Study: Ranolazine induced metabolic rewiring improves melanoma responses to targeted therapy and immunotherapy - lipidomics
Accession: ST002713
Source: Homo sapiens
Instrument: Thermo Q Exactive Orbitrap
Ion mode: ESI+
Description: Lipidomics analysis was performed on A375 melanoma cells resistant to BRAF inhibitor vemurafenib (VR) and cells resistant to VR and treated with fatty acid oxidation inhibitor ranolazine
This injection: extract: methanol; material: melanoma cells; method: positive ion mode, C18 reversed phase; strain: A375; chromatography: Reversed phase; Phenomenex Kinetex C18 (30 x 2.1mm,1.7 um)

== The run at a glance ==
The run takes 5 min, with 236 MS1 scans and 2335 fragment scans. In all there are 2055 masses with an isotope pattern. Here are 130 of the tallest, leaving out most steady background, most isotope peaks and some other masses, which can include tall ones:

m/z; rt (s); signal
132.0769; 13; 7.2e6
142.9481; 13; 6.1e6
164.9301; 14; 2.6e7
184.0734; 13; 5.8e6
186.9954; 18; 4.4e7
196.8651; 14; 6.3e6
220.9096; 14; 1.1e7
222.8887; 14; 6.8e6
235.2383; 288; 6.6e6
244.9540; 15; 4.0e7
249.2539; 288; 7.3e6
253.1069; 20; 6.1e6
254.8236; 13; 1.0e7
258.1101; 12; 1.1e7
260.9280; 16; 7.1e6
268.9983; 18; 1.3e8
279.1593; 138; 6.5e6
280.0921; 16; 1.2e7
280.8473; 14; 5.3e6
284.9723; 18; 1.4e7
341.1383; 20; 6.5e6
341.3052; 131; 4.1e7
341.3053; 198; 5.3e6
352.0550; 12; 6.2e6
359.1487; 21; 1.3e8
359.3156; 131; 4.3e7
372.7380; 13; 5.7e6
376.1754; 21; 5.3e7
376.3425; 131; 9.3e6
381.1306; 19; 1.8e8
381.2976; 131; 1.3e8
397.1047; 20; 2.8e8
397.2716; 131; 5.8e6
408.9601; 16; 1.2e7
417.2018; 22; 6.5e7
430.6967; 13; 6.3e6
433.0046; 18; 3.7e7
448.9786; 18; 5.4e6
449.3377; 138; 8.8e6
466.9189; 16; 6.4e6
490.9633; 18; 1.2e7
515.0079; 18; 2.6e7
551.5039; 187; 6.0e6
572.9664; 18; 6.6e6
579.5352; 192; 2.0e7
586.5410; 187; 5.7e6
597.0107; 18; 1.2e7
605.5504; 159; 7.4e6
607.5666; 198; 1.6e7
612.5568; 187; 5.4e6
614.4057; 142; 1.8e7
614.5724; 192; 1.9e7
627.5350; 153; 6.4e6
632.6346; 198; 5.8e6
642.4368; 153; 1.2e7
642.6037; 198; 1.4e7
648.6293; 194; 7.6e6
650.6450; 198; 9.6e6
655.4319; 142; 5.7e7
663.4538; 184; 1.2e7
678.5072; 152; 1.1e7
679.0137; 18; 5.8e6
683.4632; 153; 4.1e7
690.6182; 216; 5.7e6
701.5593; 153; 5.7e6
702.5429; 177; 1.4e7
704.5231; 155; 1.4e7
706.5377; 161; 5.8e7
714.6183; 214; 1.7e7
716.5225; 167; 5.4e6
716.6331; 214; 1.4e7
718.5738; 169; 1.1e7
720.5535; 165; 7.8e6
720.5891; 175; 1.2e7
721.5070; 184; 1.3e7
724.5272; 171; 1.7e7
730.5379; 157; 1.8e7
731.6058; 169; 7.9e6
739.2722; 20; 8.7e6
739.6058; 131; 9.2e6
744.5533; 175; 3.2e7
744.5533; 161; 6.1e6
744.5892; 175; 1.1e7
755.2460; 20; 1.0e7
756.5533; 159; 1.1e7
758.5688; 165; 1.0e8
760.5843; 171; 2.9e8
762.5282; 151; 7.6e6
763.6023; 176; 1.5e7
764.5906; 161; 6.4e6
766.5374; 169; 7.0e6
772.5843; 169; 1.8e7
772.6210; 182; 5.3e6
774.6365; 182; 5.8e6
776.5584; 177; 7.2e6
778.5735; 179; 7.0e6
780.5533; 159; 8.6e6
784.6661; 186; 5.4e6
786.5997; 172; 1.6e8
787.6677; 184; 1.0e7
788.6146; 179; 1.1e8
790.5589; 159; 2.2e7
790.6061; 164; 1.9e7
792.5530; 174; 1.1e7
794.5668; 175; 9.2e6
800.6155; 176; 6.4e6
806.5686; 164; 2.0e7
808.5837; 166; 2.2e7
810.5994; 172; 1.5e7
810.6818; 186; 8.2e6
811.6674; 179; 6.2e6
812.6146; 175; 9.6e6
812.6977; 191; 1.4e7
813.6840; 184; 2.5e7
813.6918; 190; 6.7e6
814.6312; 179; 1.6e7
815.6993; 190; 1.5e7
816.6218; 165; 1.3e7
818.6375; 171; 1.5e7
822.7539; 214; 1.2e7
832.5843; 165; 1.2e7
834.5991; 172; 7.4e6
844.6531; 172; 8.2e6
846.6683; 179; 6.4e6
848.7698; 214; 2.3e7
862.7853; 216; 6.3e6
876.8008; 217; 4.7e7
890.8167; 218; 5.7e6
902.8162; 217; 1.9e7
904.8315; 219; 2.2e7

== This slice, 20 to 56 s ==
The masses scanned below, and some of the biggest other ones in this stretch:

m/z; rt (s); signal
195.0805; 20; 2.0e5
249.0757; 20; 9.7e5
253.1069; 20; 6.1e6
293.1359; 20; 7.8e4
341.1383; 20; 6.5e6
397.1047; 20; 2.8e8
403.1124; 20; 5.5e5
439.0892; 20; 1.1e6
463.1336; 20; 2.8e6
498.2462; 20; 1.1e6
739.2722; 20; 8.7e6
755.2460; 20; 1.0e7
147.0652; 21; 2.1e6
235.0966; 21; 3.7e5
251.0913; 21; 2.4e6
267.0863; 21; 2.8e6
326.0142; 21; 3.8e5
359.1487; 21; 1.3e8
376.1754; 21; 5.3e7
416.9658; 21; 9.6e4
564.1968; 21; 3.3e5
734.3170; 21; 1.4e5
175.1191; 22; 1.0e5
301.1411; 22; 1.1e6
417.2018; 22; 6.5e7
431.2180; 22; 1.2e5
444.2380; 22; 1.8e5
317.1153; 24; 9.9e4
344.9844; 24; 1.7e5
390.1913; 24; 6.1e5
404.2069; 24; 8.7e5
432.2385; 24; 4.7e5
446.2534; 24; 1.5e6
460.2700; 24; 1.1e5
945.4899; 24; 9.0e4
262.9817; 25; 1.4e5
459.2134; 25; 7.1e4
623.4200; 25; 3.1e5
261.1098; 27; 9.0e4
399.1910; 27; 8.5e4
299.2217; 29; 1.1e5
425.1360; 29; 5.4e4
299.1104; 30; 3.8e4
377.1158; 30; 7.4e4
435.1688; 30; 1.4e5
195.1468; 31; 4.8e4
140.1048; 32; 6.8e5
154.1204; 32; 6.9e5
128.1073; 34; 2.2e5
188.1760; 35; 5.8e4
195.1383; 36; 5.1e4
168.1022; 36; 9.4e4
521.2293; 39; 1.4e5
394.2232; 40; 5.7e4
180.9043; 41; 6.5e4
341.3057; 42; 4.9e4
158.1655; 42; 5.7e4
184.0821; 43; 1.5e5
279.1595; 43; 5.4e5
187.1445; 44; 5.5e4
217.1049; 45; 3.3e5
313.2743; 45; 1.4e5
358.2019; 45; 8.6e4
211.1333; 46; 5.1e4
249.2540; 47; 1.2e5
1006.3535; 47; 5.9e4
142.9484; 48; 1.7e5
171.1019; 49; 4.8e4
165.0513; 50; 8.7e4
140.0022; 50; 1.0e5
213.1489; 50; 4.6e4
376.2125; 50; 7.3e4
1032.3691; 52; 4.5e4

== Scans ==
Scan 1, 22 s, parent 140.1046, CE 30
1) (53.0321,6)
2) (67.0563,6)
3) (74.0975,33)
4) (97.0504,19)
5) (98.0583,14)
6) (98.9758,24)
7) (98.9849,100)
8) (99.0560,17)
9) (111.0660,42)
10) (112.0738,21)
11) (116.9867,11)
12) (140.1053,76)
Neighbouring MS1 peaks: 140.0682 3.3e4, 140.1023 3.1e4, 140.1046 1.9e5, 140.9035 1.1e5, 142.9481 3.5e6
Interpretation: Neutral losses: C2H4 to 112.0738, C3H6 to 98.0583.

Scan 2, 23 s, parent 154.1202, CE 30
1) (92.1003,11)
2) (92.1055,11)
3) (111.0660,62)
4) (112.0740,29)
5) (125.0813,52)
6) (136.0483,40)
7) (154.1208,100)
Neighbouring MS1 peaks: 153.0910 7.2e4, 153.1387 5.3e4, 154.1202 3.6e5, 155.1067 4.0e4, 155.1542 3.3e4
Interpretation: Ion formula probably C7H17NNaO+. A better scan would help confirm this. Confidence 0.71.
Structure candidates for C7H17NO [M+Na]+, most likely first: N,N-diethylpropan-2-amine oxide, CC[N+]([O-])(CC)C(C)C (18%) | N,N-diethylpropan-1-amine oxide, CCC[N+]([O-])(CC)CC (in silico) (5%) | other (77%)
Peak assignments: m/z 112.0740 C4H11NNaO+ (loss of C3H6) | m/z 154.1208 C7H17NNaO+ (precursor)

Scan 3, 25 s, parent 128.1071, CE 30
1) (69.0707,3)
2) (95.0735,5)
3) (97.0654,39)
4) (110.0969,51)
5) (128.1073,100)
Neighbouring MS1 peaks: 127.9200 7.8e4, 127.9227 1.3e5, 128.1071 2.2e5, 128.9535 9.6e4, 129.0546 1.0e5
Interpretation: Ion C7H14NO+, likely [M+H]+ of C7H13NO; structure open. Confidence 0.91.
Structure candidates for C7H13NO [M+H]+, most likely first: 5-methyliminohexan-2-one, CN=C(C)CCC(C)=O (21%) | other (79%)
Peak assignments: m/z 69.0707 C5H9+ (loss of C2H5NO) | m/z 97.0654 C6H9O+ (loss of CH5N) | m/z 110.0969 C7H12N+ (loss of H2O) | m/z 128.1073 C7H14NO+ (precursor)

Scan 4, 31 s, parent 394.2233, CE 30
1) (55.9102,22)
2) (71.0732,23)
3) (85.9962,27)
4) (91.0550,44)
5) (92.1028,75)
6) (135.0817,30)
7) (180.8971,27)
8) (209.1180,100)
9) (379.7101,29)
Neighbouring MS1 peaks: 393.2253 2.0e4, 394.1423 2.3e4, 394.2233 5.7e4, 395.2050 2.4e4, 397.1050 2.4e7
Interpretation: Ion formula probably C21H32NO6+. Confidence 0.79.
Peak assignments: m/z 91.0550 C7H7+ | m/z 135.0817 C9H11O+ | m/z 209.1180 C12H17O3+

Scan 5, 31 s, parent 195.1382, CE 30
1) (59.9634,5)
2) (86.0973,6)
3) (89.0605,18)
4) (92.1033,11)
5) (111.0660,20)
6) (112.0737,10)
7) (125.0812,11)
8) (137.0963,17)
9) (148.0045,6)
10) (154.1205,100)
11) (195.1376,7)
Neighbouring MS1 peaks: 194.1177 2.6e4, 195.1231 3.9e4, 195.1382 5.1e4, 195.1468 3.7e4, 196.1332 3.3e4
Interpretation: Ion formula probably C12H19O2+. Much of the strong signal is not assigned to this ion. The spectrum may be mixed.

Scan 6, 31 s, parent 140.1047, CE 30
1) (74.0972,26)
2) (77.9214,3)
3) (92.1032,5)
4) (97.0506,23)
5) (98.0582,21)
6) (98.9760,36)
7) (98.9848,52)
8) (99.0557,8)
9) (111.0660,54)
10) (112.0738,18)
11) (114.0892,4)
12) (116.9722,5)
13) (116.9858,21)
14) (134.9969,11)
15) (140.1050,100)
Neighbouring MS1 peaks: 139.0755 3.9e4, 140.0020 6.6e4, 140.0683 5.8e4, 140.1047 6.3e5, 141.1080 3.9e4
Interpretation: Neutral losses: C2H4 to 112.0738, C3H6 to 98.0582. By mass alone: 74.0972 C4H12N+.

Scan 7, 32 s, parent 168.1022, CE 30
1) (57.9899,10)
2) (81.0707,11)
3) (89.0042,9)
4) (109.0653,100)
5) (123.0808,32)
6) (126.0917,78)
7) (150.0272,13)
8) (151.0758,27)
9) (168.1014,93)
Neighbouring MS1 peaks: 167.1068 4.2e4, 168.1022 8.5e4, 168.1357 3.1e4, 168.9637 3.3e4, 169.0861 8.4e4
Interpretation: Ion C9H14NO2+, likely [M+H]+ of C9H13NO2; structure open. Confidence 0.76.
Structure candidates, most likely first: Azaspirodecanedione, O=C1CC2(CCCC2)CC(=O)N1 as [M+H]+ (48%) | p-Tolyl acetate, CC(=O)Oc1ccc(C)cc1 as [M+NH4]+ (12%) | o-Tolyl acetate, CC(=O)Oc1ccccc1C as [M+NH4]+ (4%) | other (36%)
Peak assignments: m/z 81.0707 C6H9+ (loss of C3H5NO2) | m/z 109.0653 C7H9O+ (loss of C2H5NO) | m/z 123.0808 C8H11O+ (loss of CH3NO) | m/z 126.0917 C7H12NO+ (loss of C2H2O) | m/z 151.0758 C9H11O2+ (loss of NH3) | m/z 168.1014 C9H14NO2+ (precursor)

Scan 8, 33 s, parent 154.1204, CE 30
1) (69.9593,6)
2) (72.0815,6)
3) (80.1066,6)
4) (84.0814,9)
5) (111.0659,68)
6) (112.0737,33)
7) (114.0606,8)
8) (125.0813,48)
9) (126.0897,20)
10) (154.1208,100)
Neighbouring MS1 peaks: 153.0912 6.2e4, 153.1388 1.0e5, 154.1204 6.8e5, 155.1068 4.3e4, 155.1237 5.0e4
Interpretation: Ion formula probably C7H17NNaO+. Confidence 0.73.
Structure candidates for C7H17NO [M+Na]+, most likely first: N,N-diethylpropan-2-amine oxide, CC[N+]([O-])(CC)C(C)C (27%) | N,N-diethylpropan-1-amine oxide, CCC[N+]([O-])(CC)CC (in silico) (7%) | other (66%)
Peak assignments: m/z 72.0815 C4H10N+ (loss of C3H7NaO) | m/z 84.0814 C5H10N+ | m/z 112.0737 C4H11NNaO+ (loss of C3H6) | m/z 126.0897 C5H13NNaO+ (loss of C2H4) | m/z 154.1208 C7H17NNaO+ (precursor)

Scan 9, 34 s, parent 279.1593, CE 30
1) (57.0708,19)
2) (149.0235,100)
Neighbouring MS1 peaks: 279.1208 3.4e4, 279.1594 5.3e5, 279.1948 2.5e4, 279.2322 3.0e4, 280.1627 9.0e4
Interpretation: [M+H]+ of C16H22O4; a weak lead is Dibutyl phthalate, CCCCOC(=O)c1ccccc1C(=O)OCCCC or something close to it. Confidence 0.67.
Peak assignments: m/z 57.0708 C4H9+ | m/z 149.0235 C8H5O3+

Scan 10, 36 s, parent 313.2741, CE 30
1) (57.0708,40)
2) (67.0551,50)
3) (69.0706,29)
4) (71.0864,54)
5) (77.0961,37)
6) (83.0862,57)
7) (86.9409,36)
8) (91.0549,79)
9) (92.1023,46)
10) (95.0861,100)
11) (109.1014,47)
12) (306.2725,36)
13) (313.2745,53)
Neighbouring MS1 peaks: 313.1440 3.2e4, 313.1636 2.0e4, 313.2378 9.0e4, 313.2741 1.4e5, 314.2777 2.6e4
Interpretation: Probably MG 16:0, C19H38O4, as [M+H-H2O]+. Confidence 0.73. The spectrum may be mixed.
Peak assignments: m/z 57.0708 C4H9+ | m/z 67.0551 C5H7+ | m/z 69.0706 C5H9+ | m/z 71.0864 C5H11+ | m/z 83.0862 C6H11+ | m/z 91.0549 C7H7+ | m/z 95.0861 C7H11+ | m/z 109.1014 C8H13+ | m/z 313.2745 C19H37O3+ (precursor)

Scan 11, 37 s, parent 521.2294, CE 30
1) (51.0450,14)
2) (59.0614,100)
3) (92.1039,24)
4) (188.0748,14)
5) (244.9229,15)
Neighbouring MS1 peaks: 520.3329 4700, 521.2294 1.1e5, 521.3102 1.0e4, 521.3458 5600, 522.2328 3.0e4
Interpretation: Ranked ion formulas (unconfirmed): C24H38N2NaO7S+, score 0.14. By mass alone: 59.0614 C2H7N2+.

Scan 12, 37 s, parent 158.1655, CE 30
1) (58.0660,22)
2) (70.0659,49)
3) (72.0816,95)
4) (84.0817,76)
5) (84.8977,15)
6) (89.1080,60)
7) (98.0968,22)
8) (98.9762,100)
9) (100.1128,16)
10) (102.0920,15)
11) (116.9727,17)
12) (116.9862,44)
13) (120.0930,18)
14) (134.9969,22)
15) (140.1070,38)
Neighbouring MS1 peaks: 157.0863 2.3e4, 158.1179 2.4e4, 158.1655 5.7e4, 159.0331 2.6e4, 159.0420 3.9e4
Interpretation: Ion C8H20N3+, likely [M+H]+ of C8H19N3; structure open. Confidence 0.91. The spectrum may be mixed.
Structure candidates for C8H19N3 [M+H]+, most likely first: N'-[3-(aziridin-1-yl)propyl]propane-1,3-diamine, NCCCNCCCN1CC1 (20%) | NCC=CCNCCCCN (in silico) (12%) | other (68%)
Peak assignments: m/z 58.0660 C3H8N+ | m/z 70.0659 C4H8N+ (loss of C4H12N2) | m/z 72.0816 C4H10N+ (loss of C4H10N2) | m/z 84.0817 C5H10N+ (loss of C3H10N2) | m/z 89.1080 C4H13N2+ (loss of C4H7N) | m/z 98.0968 C6H12N+ (loss of C2H8N2) | m/z 100.1128 C6H14N+ (loss of C2H6N2)

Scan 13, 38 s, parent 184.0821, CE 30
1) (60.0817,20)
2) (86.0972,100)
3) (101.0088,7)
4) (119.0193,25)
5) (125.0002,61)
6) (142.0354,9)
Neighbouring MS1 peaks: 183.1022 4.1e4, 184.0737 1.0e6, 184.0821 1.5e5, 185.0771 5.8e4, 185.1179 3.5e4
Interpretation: No confident match or formula. The spectrum may be mixed.

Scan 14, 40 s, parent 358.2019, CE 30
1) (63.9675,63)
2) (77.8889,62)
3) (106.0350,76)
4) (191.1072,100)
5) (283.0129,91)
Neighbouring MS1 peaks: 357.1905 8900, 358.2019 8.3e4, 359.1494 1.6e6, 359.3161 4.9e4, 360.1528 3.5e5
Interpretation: Ion formula probably C21H28NO4+. Much of the strong signal is not assigned to this ion.

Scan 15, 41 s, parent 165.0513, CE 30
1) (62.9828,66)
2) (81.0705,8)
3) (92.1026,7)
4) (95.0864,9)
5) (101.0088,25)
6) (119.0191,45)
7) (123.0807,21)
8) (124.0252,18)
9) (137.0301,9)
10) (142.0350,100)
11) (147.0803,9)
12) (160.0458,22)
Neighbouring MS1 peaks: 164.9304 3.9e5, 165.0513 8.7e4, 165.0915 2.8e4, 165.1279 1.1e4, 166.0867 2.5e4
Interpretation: Probably not a sample metabolite as such: magnesium adduct ion, MgC6H9N2O2+. Confidence 0.68. The spectrum may be mixed.

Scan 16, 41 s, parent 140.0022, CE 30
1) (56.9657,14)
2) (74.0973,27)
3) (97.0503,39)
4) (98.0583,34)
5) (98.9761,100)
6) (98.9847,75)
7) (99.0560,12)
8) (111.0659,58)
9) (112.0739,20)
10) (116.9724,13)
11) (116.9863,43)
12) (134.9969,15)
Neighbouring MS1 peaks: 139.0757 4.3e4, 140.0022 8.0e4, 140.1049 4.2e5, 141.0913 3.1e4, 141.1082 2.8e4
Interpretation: No annotation. The spectrum may be mixed.

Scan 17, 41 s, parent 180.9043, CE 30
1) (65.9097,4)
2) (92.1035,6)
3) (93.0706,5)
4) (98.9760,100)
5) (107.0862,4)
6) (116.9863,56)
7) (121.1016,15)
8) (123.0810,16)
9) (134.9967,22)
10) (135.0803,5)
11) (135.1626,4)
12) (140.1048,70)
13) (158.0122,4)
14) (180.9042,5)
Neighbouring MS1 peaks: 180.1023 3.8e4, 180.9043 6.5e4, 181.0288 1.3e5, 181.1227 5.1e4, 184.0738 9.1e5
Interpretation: No annotation. The spectrum may be mixed.

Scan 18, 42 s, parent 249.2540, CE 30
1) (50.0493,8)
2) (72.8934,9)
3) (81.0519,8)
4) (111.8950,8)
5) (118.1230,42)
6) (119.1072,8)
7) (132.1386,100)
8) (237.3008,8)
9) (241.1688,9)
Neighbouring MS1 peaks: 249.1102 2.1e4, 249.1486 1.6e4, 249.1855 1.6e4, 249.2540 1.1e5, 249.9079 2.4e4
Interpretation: By mass alone: 132.1386 C7H18NO+, 119.1072 C6H15O2+, 118.1230 C6H16NO+.

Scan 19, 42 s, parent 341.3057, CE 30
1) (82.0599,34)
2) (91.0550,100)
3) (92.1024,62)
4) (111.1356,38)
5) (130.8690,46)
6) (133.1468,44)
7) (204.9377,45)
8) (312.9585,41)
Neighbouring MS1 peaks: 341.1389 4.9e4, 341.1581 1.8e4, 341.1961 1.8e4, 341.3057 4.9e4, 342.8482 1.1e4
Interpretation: Ion formula probably C21H41O3+. A better scan would help confirm this. Much of the strong signal is not assigned to this ion. The spectrum may be mixed.

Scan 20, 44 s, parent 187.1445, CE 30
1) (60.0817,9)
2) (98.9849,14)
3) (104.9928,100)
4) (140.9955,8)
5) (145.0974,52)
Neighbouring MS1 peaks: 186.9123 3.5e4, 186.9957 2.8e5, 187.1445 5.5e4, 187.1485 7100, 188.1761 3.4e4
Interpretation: Ion formula probably C9H19N2O2+. Another ion of the same compound would help confirm this. Much of the strong signal is not assigned to this ion. The spectrum may be mixed.

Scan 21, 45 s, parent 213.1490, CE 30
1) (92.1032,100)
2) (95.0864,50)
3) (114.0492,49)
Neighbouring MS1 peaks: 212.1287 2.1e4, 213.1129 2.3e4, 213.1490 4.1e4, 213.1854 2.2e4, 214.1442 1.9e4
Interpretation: Composition C12H21O3+; not identified further. A better scan would help confirm this. Much of the strong signal is not assigned to this ion. The spectrum may be mixed.

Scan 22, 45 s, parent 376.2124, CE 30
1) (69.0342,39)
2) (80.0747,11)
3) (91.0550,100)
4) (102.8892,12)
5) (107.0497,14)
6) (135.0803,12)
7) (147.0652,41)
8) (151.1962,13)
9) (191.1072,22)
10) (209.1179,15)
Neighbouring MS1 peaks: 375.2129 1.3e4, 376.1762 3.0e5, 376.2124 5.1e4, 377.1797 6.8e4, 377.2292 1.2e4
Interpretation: Ion formula probably C21H30NO5+. Confidence 0.51. The spectrum may be mixed.
Structure candidates for C21H26O5 [M+NH4]+, most likely first: Bisphenol A (2,3-dihydroxypropyl) glycidyl ether, CC(C)(c1ccc(OCC(O)CO)cc1)c1ccc(OCC2CO2)cc1 (10%) | other (90%)
Peak assignments: m/z 69.0342 C4H5O+ | m/z 91.0550 C7H7+ | m/z 107.0497 C7H7O+ | m/z 135.0803 C9H11O+ | m/z 147.0652 C6H11O4+ | m/z 191.1072 C12H15O2+ | m/z 209.1179 C12H17O3+

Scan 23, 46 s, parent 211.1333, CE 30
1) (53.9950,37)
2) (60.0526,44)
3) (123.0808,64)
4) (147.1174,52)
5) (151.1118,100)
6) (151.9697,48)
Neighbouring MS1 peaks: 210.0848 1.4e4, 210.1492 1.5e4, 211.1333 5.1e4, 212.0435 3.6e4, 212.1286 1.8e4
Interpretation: Ion formula probably C12H19O3+. Confidence 0.75. The spectrum may be mixed.
Structure candidates for C12H18O3 [M+H]+, most likely first: CCC12CC3CC(C(C(=O)OC)O1)C2C3 (6%) | (3,6,6-trimethyl-4-oxocyclohept-2-en-1-yl) acetate, CC(=O)OC1C=C(C)C(=O)CC(C)(C)C1 (4%) | COC1CC2C(C)=CCC(=O)CC2(C)O1 (3%) | other (87%)
Peak assignments: m/z 123.0808 C8H11O+ (loss of C4H8O2) | m/z 147.1174 C11H15+ (loss of CH2O2 + H2O) | m/z 151.1118 C10H15O+ (loss of C2H4O2)

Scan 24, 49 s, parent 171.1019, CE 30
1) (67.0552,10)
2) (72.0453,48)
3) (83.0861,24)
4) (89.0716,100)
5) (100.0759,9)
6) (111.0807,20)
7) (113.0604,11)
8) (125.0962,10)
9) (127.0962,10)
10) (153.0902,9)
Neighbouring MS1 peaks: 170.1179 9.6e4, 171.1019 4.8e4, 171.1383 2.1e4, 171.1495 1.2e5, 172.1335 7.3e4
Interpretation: Composition C9H15O3+; not identified further. A better scan would help confirm this. The spectrum may be mixed.

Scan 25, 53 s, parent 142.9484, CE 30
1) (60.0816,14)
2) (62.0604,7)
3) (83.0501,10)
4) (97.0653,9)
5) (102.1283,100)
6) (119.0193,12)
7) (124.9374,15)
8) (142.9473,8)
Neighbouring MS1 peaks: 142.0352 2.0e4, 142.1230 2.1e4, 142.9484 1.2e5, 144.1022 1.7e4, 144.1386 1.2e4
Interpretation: Neutral losses: H2O to 124.9374.

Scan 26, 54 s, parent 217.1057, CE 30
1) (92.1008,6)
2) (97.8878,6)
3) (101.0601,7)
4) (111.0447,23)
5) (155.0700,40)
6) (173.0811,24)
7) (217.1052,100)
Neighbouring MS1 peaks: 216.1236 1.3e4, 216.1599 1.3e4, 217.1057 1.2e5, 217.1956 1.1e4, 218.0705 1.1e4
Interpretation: By mass alone: 111.0447 C6H7O2+, 101.0601 C5H9O2+.

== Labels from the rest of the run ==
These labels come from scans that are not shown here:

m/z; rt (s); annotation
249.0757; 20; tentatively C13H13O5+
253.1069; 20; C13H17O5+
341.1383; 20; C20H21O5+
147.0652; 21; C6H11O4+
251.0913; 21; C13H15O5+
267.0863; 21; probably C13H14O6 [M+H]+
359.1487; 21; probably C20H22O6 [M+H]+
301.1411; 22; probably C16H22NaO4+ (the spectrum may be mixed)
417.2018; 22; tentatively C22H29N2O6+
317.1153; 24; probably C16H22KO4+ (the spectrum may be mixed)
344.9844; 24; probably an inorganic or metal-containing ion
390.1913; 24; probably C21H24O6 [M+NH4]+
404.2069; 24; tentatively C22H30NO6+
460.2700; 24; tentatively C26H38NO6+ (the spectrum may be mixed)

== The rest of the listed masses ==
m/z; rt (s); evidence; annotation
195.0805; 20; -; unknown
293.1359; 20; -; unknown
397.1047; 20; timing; probably [M+K]+ of the molecule that gives 359.1487 (C20H22O6)
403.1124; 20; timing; probably [M+2Na-H]+ of the molecule that gives 359.1487 (C20H22O6)
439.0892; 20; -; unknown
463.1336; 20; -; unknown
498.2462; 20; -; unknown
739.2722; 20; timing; probably [2M+Na]+ of the molecule that gives 359.1487 (C20H22O6)
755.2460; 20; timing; probably [2M+K]+ of the molecule that gives 359.1487 (C20H22O6)
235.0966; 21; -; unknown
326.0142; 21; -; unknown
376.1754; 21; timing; probably [M+NH4]+ of the molecule that gives 359.1487 (C20H22O6)
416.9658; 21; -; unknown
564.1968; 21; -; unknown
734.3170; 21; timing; probably [2M+NH4]+ of the molecule that gives 359.1487 (C20H22O6)
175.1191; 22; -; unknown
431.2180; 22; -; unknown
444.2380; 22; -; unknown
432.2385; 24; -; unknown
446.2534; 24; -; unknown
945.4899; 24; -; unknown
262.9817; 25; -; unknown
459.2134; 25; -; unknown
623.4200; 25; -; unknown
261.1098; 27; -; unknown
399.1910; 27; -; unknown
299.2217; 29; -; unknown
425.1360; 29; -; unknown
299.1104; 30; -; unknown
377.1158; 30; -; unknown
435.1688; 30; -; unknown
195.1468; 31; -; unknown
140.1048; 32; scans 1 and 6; unknown
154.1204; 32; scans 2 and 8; tentatively C7H17NNaO+
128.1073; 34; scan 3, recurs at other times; probably C7H13NO [M+H]+ (perhaps background, or a peak's tail)
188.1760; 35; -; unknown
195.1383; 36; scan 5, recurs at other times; tentatively C12H19O2+ (the spectrum may be mixed) (perhaps background, or a peak's tail)
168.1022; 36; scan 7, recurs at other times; probably C9H13NO2 [M+H]+ (perhaps background, or a peak's tail)
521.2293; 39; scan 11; unknown
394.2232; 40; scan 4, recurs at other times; tentatively C21H32NO6+ (perhaps background, or a peak's tail)
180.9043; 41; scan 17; unknown
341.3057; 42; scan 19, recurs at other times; tentatively C21H41O3+ (the spectrum may be mixed) (perhaps background, or a peak's tail)
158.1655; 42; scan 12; probably C8H19N3 [M+H]+ (the spectrum may be mixed)
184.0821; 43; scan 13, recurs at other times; unknown (perhaps background, or a peak's tail)
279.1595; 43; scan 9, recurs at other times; tentatively Dibutyl phthalate or an isomer, C16H22O4 [M+H]+, usually a lab contaminant (perhaps background, or a peak's tail)
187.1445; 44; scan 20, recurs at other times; tentatively C9H19N2O2+ (the spectrum may be mixed) (perhaps background, or a peak's tail)
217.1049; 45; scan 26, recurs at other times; unknown (perhaps background, or a peak's tail)
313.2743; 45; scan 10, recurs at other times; likely MG 16:0, C19H38O4 [M+H-H2O]+ (the spectrum may be mixed) (perhaps background, or a peak's tail)
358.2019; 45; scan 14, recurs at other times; tentatively C21H28NO4+ (the spectrum may be mixed) (perhaps background, or a peak's tail)
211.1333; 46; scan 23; tentatively C12H19O3+ (the spectrum may be mixed)
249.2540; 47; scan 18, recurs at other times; unknown (perhaps background, or a peak's tail)
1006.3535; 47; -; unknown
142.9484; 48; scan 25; unknown
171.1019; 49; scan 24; probably C9H15O3+ (the spectrum may be mixed)
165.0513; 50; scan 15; probably a magnesium adduct ion
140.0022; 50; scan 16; unknown
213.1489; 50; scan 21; probably C12H21O3+ (the spectrum may be mixed)
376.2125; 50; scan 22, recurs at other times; tentatively C21H30NO5+ (the spectrum may be mixed) (perhaps background, or a peak's tail)
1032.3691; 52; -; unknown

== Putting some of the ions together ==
- At 21 s, 7 masses probably come from one molecule, C20H22O6: 359.1487 [M+H]+, 376.1754 [M+NH4]+, 397.1047 [M+K]+, 403.1124 [M+2Na-H]+, 739.2722 [2M+Na]+, 734.3170 [2M+NH4]+ and 755.2460 [2M+K]+.